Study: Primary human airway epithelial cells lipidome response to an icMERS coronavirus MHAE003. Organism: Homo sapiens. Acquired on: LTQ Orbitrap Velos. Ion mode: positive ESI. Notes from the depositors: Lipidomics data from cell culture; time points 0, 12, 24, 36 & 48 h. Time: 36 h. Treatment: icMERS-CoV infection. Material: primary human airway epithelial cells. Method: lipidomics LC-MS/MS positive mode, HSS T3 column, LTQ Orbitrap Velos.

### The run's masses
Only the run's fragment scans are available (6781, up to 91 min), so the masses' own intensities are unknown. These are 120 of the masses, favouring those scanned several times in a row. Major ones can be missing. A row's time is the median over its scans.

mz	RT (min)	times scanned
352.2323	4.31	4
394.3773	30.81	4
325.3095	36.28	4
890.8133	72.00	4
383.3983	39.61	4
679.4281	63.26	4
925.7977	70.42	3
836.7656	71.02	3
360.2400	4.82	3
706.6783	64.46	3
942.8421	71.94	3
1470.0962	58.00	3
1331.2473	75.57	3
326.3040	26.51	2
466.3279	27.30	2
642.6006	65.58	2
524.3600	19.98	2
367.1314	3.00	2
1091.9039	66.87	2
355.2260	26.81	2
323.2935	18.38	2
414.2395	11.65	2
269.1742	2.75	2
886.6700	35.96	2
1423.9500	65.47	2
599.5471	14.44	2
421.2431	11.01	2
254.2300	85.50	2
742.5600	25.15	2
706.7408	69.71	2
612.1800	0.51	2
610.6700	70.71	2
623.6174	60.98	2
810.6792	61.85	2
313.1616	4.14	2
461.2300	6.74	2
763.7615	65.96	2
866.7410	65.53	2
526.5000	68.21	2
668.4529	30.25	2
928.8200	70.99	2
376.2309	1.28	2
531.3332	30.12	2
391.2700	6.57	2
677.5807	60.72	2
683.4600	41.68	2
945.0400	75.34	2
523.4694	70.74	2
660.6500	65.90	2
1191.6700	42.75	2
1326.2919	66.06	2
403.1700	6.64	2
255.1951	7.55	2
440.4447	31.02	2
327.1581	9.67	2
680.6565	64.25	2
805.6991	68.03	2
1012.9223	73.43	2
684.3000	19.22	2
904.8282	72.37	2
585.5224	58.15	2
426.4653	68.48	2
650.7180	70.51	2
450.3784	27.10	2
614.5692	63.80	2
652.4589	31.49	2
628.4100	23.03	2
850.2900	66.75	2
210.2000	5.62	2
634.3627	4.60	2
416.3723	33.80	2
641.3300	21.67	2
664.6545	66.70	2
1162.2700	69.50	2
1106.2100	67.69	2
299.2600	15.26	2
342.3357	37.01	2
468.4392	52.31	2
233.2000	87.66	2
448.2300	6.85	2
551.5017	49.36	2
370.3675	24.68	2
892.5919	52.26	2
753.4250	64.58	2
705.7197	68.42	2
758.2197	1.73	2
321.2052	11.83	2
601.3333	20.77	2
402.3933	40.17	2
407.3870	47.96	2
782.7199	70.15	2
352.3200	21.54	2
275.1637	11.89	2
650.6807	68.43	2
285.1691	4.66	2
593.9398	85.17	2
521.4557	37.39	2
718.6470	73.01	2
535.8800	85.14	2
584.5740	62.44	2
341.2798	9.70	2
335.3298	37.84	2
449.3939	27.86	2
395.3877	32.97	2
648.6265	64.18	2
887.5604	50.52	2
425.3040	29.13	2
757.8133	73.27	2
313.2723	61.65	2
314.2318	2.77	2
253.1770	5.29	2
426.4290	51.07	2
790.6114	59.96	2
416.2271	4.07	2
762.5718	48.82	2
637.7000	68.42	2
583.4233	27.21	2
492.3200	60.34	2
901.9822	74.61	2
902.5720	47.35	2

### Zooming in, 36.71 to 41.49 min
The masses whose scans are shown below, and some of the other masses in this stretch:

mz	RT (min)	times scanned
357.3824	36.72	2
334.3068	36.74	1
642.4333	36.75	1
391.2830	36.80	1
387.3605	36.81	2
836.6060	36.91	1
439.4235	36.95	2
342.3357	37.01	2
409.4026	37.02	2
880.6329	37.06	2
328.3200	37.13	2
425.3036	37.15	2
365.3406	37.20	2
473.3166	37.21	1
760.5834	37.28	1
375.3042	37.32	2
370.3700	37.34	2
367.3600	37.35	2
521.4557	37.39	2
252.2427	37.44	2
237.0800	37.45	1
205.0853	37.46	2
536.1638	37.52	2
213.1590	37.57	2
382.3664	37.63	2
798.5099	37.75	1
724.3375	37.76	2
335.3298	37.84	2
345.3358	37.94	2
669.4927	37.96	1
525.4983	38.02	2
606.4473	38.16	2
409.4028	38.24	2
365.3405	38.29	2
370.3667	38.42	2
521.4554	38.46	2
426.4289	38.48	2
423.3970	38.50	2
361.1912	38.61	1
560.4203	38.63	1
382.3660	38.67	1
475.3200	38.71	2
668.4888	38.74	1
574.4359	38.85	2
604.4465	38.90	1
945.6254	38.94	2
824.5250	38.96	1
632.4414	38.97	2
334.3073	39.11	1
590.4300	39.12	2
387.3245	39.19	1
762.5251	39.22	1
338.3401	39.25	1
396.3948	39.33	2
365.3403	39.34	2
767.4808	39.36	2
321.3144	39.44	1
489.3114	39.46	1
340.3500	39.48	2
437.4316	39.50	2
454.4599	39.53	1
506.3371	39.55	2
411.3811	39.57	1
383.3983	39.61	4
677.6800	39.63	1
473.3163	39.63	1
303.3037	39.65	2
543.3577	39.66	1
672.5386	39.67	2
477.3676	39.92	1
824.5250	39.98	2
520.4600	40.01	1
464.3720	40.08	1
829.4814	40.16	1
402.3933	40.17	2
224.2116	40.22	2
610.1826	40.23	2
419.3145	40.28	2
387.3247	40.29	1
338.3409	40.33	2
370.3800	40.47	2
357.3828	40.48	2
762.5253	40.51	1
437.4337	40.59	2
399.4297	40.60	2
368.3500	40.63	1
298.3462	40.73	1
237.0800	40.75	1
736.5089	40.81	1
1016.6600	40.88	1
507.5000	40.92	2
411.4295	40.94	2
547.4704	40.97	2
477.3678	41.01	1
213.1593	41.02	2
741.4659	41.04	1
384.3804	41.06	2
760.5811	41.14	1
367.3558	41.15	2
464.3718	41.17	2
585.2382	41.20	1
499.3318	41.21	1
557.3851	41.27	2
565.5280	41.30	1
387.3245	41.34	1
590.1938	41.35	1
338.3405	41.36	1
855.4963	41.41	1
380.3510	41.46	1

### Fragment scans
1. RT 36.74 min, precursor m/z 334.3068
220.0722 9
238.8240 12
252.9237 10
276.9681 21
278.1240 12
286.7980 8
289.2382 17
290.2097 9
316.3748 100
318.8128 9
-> Ion formula probably C22H40NO+. A better scan would help confirm this. Much of the strong signal is not assigned to this ion.

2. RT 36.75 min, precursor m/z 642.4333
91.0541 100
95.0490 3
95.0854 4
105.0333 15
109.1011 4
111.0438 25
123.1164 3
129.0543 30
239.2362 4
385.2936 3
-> Ion C38H60NO7+, likely [M+NH4]+ of C38H56O7; structure open. Confidence 0.95.
Assigned peaks: 239.2362: C16H31O+; 129.0543: C6H9O3+; 111.0438: C6H7O2+; 109.1011: C8H13+; 105.0333: C7H5O+; 95.0854: C7H11+; 91.0541: C7H7+
Candidates for C38H56O7 [M+NH4]+, with the chance of each: CCCCCCCCCCCCCCCCCC(=O)OCC(O)C1OC(c2ccccc2)OC2COC(c3ccccc3)OC21: 6%; CC(C)CCCCCCCCCCCCCCC(=O)OCC(O)C1OC(c2ccccc2)OC2COC(c3ccccc3)OC21: 4%; other: 90%

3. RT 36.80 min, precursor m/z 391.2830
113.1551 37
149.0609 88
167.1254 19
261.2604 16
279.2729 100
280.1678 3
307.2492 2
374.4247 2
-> Ion formula probably C24H39O4+. Much of the strong signal is not assigned to this ion.

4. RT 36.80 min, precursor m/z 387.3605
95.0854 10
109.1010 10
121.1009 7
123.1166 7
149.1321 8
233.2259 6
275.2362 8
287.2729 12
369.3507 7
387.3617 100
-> Composition C27H47O+; not identified further. Confidence 1.00. Likely class: Steroids and steroid derivatives.
Assigned peaks: 387.3617: C27H47O+ (precursor); 369.3507: C27H45+ loss of H2O; 287.2729: C21H35+; 275.2362: C19H31O+; 233.2259: C17H29+; 149.1321: C11H17+; 123.1166: C9H15+; 121.1009: C9H13+; 109.1010: C8H13+; 95.0854: C7H11+

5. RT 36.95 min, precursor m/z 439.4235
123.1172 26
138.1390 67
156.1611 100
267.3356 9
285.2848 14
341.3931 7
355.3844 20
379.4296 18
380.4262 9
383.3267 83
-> [M+H]+ of C27H54N2O2; a weak lead is CCCCCCCCCCCCCCCCCC(=O)NC1CC(C)(C)N(O)C(C)(C)C1 or something close to it. A better scan would help confirm this. Confidence 0.58.
Assigned peaks: 380.4262: C26H54N+ loss of CHNO2; 123.1172: C9H15+

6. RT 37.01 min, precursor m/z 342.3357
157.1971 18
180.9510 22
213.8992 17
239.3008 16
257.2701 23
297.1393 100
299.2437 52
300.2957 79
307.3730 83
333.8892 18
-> Composition C21H44NO2+; not identified further. A better scan would help confirm this. Much of the strong signal is not assigned to this ion.

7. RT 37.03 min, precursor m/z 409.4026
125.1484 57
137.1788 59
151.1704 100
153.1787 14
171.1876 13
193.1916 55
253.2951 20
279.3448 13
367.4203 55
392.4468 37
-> Composition C27H53O2+; not identified further. A better scan would help confirm this. Much of the strong signal is not assigned to this ion.

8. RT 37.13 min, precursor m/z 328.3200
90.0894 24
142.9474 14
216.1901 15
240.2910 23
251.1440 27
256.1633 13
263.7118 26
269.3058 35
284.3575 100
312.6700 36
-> Composition C20H42NO2+; not identified further. Much of the strong signal is not assigned to this ion.

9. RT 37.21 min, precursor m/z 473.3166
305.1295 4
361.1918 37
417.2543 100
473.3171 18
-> Ion C29H46O3P+, likely [M+H]+ of C29H45O3P; structure open. Confidence 0.70.
Assigned peaks: 473.3171: C29H46O3P+ (precursor); 417.2543: C25H38O3P+ loss of C4H8; 361.1918: C21H30O3P+

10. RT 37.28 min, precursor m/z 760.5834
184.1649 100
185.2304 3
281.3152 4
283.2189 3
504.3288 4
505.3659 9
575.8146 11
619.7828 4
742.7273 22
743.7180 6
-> Ion formula probably C42H83NO8P+. Much of the strong signal is not assigned to this ion.

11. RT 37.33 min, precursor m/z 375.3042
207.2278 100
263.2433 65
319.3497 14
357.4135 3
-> Ion formula probably C28H39+. A better scan would help confirm this. Much of the strong signal is not assigned to this ion.

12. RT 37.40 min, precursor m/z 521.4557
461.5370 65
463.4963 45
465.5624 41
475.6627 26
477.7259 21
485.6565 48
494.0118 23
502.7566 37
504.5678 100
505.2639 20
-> Composition C33H61O4+; not identified further. A better scan would help confirm this.

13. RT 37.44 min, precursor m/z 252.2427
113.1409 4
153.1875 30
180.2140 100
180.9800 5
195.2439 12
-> Composition C15H30N3+; not identified further. A better scan would help confirm this. Much of the strong signal is not assigned to this ion.

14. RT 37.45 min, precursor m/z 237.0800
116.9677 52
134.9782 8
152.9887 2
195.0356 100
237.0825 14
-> Likely inorganic or metal-containing ion. Confidence 0.93.

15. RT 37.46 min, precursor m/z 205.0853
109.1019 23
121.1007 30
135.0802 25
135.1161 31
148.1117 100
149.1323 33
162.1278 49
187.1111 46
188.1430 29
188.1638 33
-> Ion formula probably C12H13O3+. This spectrum alone may not be enough to confirm it.

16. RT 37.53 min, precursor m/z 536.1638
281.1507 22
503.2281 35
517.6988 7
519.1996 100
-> Likely siloxane background ion. A better scan would help confirm this. Confidence 0.93.

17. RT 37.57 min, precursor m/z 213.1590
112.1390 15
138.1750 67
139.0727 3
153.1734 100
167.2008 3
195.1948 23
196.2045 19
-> Composition C11H21N2O2+; not identified further. A better scan would help confirm this. Much of the strong signal is not assigned to this ion.

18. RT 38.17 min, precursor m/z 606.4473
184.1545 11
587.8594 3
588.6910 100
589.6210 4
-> Composition C32H65NO7P+; not identified further. A better scan would help confirm this. Much of the strong signal is not assigned to this ion.

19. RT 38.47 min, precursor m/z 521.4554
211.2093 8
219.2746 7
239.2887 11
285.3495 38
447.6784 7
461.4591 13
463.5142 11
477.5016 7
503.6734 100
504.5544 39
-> Composition C33H61O4+; not identified further. A better scan would help confirm this. Much of the strong signal is not assigned to this ion.

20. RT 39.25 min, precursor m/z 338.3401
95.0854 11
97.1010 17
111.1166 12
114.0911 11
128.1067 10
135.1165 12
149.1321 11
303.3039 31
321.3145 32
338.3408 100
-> Lipid FA 22:1 amide (C22H43NO, [M+H]+), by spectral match.
Assigned peaks: 338.3408: C22H44NO+ (precursor); 321.3145: C22H41O+ loss of NH3; 303.3039: C22H39+ loss of H2O + NH3; 149.1321: C11H17+; 135.1165: C10H15+; 128.1067: C7H14NO+; 114.0911: C6H12NO+; 111.1166: C8H15+; 97.1010: C7H13+

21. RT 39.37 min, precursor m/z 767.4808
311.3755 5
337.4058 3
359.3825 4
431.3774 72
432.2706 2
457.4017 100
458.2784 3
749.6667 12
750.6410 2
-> Ion formula probably C40H73NaO10P+.

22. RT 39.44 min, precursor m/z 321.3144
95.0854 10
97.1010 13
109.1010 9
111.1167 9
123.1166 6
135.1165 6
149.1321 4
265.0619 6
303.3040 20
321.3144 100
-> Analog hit: Lactobacillic acid | CCCCCCC1CC1CCCCCCCCCC(=O)O | [M+H-H2O]+ | delta +42.0470 | +C3H6. Ion formula C22H41O+.
Assigned peaks: 321.3144: C22H41O+ (precursor); 303.3040: C22H39+ loss of H2O; 149.1321: C11H17+; 135.1165: C10H15+; 123.1166: C9H15+; 111.1167: C8H15+; 109.1010: C8H13+; 97.1010: C7H13+; 95.0854: C7H11+

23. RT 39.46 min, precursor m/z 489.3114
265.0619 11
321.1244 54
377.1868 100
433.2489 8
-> Ion C29H46O4P+, likely [M+H]+ of C29H45O4P; structure open. Confidence 0.94. Likely class: Organic phosphoric acids and derivatives.
Assigned peaks: 433.2489: C25H38O4P+ loss of C4H8; 377.1868: C21H30O4P+; 321.1244: C17H22O4P+; 265.0619: C13H14O4P+

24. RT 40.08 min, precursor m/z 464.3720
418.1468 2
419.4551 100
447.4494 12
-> Ion formula probably C28H50NO4+. Much of the strong signal is not assigned to this ion.

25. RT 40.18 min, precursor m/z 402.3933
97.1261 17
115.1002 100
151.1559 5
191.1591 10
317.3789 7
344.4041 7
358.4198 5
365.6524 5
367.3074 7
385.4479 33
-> Ion formula probably C24H52NO3+. A better scan would help confirm this.

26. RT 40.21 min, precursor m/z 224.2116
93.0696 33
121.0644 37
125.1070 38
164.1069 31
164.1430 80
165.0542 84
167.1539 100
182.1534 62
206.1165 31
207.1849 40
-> Ion C13H26N3+, likely [M+H]+ of C13H25N3; structure open. A better scan would help confirm this. Confidence 0.77.
Assigned peaks: 207.1849: C13H23N2+ loss of NH3; 167.1539: C10H19N2+ loss of C3H7N; 164.1430: C11H18N+ loss of C2H8N2; 125.1070: C7H13N2+ loss of C6H13N; 93.0696: C7H9+

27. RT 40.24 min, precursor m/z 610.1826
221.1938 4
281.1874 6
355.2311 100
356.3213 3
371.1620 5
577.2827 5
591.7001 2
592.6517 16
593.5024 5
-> Likely siloxane background ion. A better scan would help confirm this. Confidence 0.93.

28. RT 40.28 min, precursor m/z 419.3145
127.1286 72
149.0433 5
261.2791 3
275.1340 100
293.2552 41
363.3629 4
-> Composition C26H43O4+; not identified further. A better scan would help confirm this. Much of the strong signal is not assigned to this ion.

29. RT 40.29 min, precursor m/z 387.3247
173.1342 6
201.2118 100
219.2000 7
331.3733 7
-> Ion formula probably C24H44NaO2+. Another ion of the same compound would help confirm this. Much of the strong signal is not assigned to this ion.

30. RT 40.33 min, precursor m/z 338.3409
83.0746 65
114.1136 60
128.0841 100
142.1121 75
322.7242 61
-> Composition C22H44NO+; not identified further. A better scan would help confirm this. Much of the strong signal is not assigned to this ion.

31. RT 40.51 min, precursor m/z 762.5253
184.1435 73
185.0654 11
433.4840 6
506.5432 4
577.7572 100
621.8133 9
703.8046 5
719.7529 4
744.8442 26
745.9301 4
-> Ion formula probably C40H77NO10P+. Much of the strong signal is not assigned to this ion.

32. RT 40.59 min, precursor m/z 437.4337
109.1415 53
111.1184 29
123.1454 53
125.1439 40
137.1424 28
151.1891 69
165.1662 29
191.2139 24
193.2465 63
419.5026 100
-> Composition C29H57O2+; not identified further. A better scan would help confirm this. Much of the strong signal is not assigned to this ion.

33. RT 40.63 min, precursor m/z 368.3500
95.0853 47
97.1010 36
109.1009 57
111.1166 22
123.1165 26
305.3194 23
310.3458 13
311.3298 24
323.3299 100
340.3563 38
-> Ion formula probably C23H46NO2+. Confidence 0.59.
Assigned peaks: 340.3563: C22H46NO+ loss of CO; 323.3299: C22H43O+ loss of CH3NO; 311.3298: C21H43O+ loss of C2H3NO; 310.3458: C21H44N+ loss of C2H2O2; 305.3194: C22H41+ loss of CH5NO2; 123.1165: C9H15+; 111.1166: C8H15+; 109.1009: C8H13+; 97.1010: C7H13+; 95.0853: C7H11+

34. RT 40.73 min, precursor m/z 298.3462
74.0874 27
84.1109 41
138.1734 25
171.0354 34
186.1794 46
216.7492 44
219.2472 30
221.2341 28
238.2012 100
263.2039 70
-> Ion formula probably C20H44N+. Much of the strong signal is not assigned to this ion.

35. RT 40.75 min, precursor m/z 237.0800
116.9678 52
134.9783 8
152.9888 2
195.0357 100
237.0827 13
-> Likely inorganic or metal-containing ion. Confidence 0.93.

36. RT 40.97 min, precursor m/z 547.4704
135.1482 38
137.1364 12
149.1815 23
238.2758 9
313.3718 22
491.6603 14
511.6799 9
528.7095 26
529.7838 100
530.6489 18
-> Composition C35H63O4+; not identified further. A better scan would help confirm this.

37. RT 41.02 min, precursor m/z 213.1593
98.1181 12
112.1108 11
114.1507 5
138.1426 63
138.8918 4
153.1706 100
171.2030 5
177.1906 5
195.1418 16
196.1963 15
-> Composition C11H21N2O2+; not identified further. A better scan would help confirm this. Much of the strong signal is not assigned to this ion.

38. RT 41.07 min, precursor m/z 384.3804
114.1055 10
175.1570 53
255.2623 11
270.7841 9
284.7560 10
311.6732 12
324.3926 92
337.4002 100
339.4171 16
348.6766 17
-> Ion formula probably C24H50NO2+. A better scan would help confirm this. Much of the strong signal is not assigned to this ion.

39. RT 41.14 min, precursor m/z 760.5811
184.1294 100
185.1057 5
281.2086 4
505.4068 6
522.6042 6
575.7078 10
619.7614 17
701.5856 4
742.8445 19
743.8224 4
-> Ion formula probably C42H83NO8P+. A better scan would help confirm this. Much of the strong signal is not assigned to this ion.

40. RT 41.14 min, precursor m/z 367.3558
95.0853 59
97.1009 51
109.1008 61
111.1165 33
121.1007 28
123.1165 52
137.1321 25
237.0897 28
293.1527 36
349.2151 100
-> Ion C24H47O2+, likely [M+H]+ of C24H46O2; structure open. Confidence 0.72.
Assigned peaks: 137.1321: C10H17+; 123.1165: C9H15+; 121.1007: C9H13+; 111.1165: C8H15+; 109.1008: C8H13+; 97.1009: C7H13+; 95.0853: C7H11+

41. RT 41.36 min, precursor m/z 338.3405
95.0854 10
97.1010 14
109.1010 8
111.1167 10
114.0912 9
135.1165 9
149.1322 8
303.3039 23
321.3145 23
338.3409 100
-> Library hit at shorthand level: FA 22:1 amide | C22H43NO | [M+H]+.
Assigned peaks: 338.3409: C22H44NO+ (precursor); 321.3145: C22H41O+ loss of NH3; 303.3039: C22H39+ loss of H2O + NH3; 149.1322: C11H17+; 135.1165: C10H15+; 114.0912: C6H12NO+; 111.1167: C8H15+; 109.1010: C8H13+; 97.1010: C7H13+; 95.0854: C7H11+

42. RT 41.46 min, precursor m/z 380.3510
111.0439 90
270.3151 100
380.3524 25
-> Ion C24H46NO2+, likely [M+H]+ of C24H45NO2; structure open. Confidence 0.92.
Assigned peaks: 380.3524: C24H46NO2+ (precursor); 270.3151: C18H40N+; 111.0439: C6H7O2+
Candidates for C24H45NO2 [M+H]+, with the chance of each: CCCCCCCCCCCCCCCCCCNCc1ccc(CO)o1 (in silico): 23%; other: 77%

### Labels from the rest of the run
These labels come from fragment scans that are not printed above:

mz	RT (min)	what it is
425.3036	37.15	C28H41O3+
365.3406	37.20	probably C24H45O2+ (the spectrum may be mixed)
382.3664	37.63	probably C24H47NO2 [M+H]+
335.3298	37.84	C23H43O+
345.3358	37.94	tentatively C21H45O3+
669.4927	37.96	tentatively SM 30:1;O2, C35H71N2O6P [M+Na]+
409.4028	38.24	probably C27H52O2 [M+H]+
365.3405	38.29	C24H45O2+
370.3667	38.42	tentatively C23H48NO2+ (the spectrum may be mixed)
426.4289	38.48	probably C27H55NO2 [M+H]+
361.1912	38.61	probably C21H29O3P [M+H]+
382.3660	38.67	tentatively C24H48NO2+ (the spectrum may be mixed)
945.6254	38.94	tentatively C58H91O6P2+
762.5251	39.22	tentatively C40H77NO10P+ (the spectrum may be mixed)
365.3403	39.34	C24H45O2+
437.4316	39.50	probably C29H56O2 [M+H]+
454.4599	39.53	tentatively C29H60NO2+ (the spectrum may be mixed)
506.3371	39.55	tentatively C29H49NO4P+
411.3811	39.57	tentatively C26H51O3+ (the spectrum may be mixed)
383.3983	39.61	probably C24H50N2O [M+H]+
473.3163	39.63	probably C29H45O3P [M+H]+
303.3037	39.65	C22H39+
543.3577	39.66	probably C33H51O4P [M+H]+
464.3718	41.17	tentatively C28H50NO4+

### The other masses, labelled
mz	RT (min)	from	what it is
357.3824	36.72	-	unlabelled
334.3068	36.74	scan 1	tentatively C22H40NO+ (the spectrum may be mixed)
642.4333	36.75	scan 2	probably C38H56O7 [M+NH4]+
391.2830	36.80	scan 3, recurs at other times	tentatively C24H39O4+ (the spectrum may be mixed) (perhaps background, or a peak's tail)
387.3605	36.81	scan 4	C27H47O+
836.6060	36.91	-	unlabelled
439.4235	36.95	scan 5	tentatively CCCCCCCCCCCCCCCCCC(=O)NC1CC(C)(C)N(O)C(C)(C)C1 or an isomer, C27H54N2O2 [M+H]+, usually a lab contaminant
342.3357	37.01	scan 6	probably C21H44NO2+ (the spectrum may be mixed)
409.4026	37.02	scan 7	probably C27H53O2+ (the spectrum may be mixed)
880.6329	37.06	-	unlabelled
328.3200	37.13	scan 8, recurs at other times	probably C20H42NO2+ (the spectrum may be mixed) (perhaps background, or a peak's tail)
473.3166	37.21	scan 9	probably C29H45O3P [M+H]+
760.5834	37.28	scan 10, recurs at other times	tentatively C42H83NO8P+ (the spectrum may be mixed) (perhaps background, or a peak's tail)
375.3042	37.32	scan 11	tentatively C28H39+ (the spectrum may be mixed)
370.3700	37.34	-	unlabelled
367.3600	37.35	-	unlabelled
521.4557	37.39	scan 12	probably C33H61O4+
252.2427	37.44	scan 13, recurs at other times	probably C15H30N3+ (the spectrum may be mixed) (perhaps background, or a peak's tail)
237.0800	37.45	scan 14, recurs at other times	probably an inorganic or metal-containing ion (perhaps background, or a peak's tail)
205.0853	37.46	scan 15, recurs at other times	tentatively C12H13O3+ (perhaps background, or a peak's tail)
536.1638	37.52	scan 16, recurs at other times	probably a siloxane background ion (perhaps background, or a peak's tail)
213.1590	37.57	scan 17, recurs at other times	probably C11H21N2O2+ (the spectrum may be mixed) (perhaps background, or a peak's tail)
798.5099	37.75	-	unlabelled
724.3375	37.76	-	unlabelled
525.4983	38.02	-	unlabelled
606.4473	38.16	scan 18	probably C32H65NO7P+ (the spectrum may be mixed)
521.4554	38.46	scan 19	probably C33H61O4+ (the spectrum may be mixed)
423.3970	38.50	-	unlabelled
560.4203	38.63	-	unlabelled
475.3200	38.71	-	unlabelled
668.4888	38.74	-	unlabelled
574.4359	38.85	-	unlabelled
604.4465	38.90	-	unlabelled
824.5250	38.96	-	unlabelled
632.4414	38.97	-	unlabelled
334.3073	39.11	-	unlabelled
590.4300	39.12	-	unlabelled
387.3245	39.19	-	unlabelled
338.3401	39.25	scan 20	putatively FA 22:1 amide, C22H43NO [M+H]+, usually a lab contaminant
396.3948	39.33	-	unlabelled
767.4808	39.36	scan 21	tentatively C40H73NaO10P+
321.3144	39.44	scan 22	C22H41O+
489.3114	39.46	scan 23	probably C29H45O4P [M+H]+
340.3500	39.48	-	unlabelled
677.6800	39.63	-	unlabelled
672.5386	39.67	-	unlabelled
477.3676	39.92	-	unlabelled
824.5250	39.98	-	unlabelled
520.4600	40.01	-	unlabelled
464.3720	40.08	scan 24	tentatively C28H50NO4+ (the spectrum may be mixed)
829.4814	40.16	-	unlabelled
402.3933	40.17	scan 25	tentatively C24H52NO3+
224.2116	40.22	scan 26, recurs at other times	probably C13H25N3 [M+H]+ (perhaps background, or a peak's tail)
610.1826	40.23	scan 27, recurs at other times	probably a siloxane background ion (perhaps background, or a peak's tail)
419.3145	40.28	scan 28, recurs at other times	probably C26H43O4+ (the spectrum may be mixed) (perhaps background, or a peak's tail)
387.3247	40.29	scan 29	tentatively C24H44NaO2+ (the spectrum may be mixed)
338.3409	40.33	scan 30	probably C22H44NO+ (the spectrum may be mixed)
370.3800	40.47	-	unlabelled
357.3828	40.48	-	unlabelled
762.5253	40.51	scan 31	tentatively C40H77NO10P+ (the spectrum may be mixed)
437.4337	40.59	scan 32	probably C29H57O2+ (the spectrum may be mixed)
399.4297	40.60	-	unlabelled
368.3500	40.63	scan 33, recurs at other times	tentatively C23H46NO2+ (perhaps background, or a peak's tail)
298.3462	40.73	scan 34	tentatively C20H44N+ (the spectrum may be mixed)
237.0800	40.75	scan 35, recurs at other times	probably an inorganic or metal-containing ion (perhaps background, or a peak's tail)
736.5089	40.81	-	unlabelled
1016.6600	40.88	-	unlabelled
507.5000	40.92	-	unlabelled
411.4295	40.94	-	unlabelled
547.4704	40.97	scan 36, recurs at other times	probably C35H63O4+ (perhaps background, or a peak's tail)
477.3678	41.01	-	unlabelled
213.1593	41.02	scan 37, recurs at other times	probably C11H21N2O2+ (the spectrum may be mixed) (perhaps background, or a peak's tail)
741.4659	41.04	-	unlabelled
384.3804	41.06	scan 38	tentatively C24H50NO2+ (the spectrum may be mixed)
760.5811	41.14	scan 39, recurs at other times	tentatively C42H83NO8P+ (the spectrum may be mixed) (perhaps background, or a peak's tail)
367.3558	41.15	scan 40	probably C24H46O2 [M+H]+
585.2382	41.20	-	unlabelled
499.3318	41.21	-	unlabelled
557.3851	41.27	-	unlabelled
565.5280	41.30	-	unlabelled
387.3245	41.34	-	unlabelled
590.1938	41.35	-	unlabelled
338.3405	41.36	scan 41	putatively FA 22:1 amide, C22H43NO [M+H]+, usually a lab contaminant
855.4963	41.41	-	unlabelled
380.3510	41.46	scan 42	probably C24H45NO2 [M+H]+